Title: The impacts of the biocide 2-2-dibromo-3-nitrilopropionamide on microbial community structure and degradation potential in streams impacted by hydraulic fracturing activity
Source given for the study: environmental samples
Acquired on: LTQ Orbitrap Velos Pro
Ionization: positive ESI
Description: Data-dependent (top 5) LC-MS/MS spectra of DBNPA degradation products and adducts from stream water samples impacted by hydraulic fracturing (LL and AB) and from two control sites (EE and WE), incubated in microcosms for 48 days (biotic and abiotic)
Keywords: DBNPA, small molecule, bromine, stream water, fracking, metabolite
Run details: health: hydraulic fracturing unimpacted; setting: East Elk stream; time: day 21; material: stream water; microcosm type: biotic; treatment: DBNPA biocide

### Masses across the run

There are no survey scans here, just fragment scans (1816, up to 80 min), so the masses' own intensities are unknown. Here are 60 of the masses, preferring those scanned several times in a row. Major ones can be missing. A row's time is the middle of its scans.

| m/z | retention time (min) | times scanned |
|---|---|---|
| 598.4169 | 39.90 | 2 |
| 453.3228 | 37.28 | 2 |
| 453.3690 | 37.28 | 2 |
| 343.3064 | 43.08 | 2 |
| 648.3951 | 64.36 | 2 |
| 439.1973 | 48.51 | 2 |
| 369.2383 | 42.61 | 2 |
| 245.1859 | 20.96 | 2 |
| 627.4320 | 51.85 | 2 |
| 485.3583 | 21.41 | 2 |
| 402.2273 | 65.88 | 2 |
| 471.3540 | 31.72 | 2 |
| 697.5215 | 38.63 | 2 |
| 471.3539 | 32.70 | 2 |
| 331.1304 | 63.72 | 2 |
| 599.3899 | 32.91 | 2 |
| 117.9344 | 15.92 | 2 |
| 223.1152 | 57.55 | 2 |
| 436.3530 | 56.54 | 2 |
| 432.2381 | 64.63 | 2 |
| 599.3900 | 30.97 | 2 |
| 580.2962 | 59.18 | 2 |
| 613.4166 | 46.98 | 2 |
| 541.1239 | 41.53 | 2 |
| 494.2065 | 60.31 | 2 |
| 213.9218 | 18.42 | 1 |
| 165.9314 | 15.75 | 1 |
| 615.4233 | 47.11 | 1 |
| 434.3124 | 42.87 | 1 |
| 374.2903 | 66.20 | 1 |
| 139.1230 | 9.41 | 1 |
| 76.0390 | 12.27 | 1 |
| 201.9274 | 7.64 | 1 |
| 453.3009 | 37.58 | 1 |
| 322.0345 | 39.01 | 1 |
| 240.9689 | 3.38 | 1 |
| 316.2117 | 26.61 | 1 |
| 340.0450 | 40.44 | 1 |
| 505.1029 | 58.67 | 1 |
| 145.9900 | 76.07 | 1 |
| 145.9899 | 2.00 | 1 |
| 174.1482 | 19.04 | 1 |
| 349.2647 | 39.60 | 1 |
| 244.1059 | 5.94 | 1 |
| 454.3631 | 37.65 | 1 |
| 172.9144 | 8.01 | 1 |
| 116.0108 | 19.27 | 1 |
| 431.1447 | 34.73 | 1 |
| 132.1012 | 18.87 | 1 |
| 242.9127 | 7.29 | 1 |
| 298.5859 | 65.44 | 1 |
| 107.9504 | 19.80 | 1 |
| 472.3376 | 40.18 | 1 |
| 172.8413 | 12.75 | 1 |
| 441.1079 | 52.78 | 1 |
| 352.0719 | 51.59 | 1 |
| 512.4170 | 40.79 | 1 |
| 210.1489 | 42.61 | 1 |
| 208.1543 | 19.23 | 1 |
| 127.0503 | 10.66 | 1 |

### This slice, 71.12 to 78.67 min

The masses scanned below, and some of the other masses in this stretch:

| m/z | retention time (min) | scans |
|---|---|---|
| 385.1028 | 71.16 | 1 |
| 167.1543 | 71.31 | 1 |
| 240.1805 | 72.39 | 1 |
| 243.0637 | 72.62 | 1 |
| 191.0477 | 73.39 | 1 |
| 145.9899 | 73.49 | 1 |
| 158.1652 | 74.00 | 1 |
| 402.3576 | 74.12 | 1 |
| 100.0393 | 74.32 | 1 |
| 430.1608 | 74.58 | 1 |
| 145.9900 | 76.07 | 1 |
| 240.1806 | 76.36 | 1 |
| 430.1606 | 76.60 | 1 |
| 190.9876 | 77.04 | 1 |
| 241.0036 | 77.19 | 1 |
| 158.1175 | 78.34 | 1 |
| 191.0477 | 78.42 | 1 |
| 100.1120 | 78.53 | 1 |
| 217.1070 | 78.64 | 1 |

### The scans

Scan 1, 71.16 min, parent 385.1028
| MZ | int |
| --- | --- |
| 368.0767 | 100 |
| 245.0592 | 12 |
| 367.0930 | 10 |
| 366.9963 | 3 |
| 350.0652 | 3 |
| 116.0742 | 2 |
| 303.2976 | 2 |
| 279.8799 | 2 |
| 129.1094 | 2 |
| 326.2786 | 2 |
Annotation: Losses from the precursor: NH3 to 368.0767, H2O to 367.0930. Candidate ion formulas, none certain: C19H17N2O7+, score 0.80; C20H21N2O2S2+, score 0.11. Under C19H17N2O7+: peaks explained: 368.0767 C19H14NO7+, 367.0930 C19H15N2O6+, 245.0592 C17H9O2+.

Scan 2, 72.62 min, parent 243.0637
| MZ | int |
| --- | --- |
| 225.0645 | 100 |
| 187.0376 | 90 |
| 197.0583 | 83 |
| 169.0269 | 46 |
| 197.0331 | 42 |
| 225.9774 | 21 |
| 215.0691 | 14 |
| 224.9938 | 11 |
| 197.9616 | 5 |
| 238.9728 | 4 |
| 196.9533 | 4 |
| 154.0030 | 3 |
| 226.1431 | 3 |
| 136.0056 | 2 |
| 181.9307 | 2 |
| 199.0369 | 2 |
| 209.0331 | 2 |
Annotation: Losses from the precursor: CO to 215.0691, CH2O2 to 197.0583.

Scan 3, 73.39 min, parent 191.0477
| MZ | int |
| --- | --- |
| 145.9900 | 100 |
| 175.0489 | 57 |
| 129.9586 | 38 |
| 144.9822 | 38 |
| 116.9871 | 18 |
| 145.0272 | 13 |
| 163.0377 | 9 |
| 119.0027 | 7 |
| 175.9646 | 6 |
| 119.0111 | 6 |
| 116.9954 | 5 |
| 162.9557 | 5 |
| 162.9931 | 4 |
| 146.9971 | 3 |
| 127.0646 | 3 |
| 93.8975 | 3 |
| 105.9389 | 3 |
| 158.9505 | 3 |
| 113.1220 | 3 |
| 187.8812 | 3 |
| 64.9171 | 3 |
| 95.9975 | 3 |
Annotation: Reads as metal adduct ion. Estimated probability 0.59.

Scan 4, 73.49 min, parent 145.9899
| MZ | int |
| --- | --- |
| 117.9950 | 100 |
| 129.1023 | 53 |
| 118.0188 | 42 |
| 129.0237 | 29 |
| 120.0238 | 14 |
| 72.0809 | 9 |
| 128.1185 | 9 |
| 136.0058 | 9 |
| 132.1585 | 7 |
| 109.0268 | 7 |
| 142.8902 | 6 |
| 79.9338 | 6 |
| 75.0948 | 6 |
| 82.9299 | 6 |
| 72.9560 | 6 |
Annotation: Losses from the precursor: CO to 117.9950.

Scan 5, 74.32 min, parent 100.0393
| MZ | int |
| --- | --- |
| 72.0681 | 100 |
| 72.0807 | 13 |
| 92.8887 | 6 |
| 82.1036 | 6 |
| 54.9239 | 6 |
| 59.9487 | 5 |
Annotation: Best ion formula, uncertain: C4H6NO2+. Much of the strong signal is not assigned to this ion.

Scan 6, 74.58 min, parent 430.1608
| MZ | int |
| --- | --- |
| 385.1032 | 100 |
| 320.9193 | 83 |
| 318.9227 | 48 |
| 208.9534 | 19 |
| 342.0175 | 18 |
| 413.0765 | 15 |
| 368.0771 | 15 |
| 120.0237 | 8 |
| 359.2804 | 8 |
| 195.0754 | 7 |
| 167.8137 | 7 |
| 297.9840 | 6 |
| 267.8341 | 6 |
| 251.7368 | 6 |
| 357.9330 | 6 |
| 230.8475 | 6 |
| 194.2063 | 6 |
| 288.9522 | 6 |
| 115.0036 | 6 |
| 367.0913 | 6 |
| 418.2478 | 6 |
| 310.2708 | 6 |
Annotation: Losses from the precursor: C2H7N to 385.1032.

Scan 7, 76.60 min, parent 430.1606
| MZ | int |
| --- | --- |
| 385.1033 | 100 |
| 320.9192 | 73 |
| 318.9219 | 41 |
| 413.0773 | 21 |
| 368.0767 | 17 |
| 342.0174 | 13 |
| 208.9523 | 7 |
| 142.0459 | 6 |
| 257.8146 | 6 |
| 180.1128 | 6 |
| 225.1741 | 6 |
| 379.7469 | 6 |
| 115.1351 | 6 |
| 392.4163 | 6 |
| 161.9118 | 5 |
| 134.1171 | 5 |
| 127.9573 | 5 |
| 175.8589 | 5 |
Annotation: Losses from the precursor: C2H7N to 385.1033.

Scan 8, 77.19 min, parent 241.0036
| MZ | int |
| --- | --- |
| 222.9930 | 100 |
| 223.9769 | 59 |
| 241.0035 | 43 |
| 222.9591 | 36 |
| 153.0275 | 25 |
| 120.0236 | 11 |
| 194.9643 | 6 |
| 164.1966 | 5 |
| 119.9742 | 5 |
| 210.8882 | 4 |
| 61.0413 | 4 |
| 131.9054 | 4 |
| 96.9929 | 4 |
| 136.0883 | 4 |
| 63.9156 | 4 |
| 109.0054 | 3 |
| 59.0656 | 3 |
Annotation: Losses from the precursor: NH3 to 223.9769, H2O to 222.9930.

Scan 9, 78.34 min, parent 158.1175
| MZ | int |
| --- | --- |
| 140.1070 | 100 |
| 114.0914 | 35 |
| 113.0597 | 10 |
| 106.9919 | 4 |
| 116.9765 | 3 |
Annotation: Ion C8H16NO2+, likely [M+H]+ of C8H15NO2; structure open. Estimated probability 0.89.
Peaks: 113.0597 C6H9O2+ (loss of C2H7N) | 114.0914 C6H12NO+ (loss of C2H4O) | 140.1070 C8H14NO+ (loss of H2O)

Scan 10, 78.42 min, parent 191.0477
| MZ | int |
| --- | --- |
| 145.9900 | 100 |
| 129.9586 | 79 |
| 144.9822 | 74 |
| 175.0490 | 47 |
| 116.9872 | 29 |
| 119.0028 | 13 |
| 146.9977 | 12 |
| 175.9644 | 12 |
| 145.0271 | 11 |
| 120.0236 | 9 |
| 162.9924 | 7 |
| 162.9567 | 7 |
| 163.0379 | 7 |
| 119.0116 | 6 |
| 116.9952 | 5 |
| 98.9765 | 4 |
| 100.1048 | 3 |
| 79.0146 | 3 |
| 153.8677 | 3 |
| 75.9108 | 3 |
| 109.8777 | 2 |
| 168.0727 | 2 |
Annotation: Reads as metal adduct ion. Estimated probability 0.59.

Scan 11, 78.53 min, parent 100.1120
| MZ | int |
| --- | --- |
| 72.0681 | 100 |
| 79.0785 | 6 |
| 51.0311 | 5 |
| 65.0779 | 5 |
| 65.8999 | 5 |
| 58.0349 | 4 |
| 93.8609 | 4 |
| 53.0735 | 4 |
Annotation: Best ion formula, uncertain: C6H14N+. Much of the strong signal is not assigned to this ion.

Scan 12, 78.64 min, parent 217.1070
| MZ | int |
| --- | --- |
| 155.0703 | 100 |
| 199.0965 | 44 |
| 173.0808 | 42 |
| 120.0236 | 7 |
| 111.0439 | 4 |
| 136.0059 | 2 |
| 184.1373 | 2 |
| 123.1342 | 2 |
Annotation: Best ion formula, uncertain: C10H17O5+. This spectrum alone may not be enough to confirm it. Estimated probability 0.79.
Peaks: 111.0439 C6H7O2+ | 155.0703 C8H11O3+ (loss of C2H6O2) | 173.0808 C8H13O4+ (loss of C2H4O) | 199.0965 C10H15O4+ (loss of H2O)
Candidates, with the chance of each: bis(2-hydroxyethyl) hexanedioate, O=C(CCCCC(=O)OCCO)OCCO as [M+H-H2O]+, p=0.10 | Lactone G (AA-DEG), O=C1CCCCC(=O)OCCOCCO1 as [M+H]+, p=0.10 | 6-[2-(2-hydroxyethoxy)ethoxy]-6-oxohexanoic acid, O=C(O)CCCCC(=O)OCCOCCO as [M+H-H2O]+, p=0.07 | none of these, p=0.73

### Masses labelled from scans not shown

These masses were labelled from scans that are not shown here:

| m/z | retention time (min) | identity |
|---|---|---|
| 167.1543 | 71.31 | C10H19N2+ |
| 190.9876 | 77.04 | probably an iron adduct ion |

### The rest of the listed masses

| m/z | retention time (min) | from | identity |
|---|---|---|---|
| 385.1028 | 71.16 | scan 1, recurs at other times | not assigned (perhaps background, or a peak's tail) |
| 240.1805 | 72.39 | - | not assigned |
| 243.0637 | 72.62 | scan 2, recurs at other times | not assigned (perhaps background, or a peak's tail) |
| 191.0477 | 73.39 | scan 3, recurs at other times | probably a metal adduct ion (perhaps background, or a peak's tail) |
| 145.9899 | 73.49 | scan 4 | not assigned |
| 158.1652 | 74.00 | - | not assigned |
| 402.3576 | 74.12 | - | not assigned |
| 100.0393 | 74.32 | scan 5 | tentatively C4H6NO2+ (the spectrum may be mixed) |
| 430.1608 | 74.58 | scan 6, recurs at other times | not assigned (perhaps background, or a peak's tail) |
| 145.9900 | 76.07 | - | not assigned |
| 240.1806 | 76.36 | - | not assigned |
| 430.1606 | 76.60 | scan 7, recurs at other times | not assigned (perhaps background, or a peak's tail) |
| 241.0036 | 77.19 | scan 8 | not assigned |
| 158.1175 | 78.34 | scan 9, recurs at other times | probably C8H15NO2 [M+H]+ (perhaps background, or a peak's tail) |
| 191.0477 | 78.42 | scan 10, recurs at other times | probably a metal adduct ion (perhaps background, or a peak's tail) |
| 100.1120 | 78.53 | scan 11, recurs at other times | tentatively C6H14N+ (the spectrum may be mixed) (perhaps background, or a peak's tail) |
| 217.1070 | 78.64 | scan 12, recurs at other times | tentatively C10H17O5+ (perhaps background, or a peak's tail) |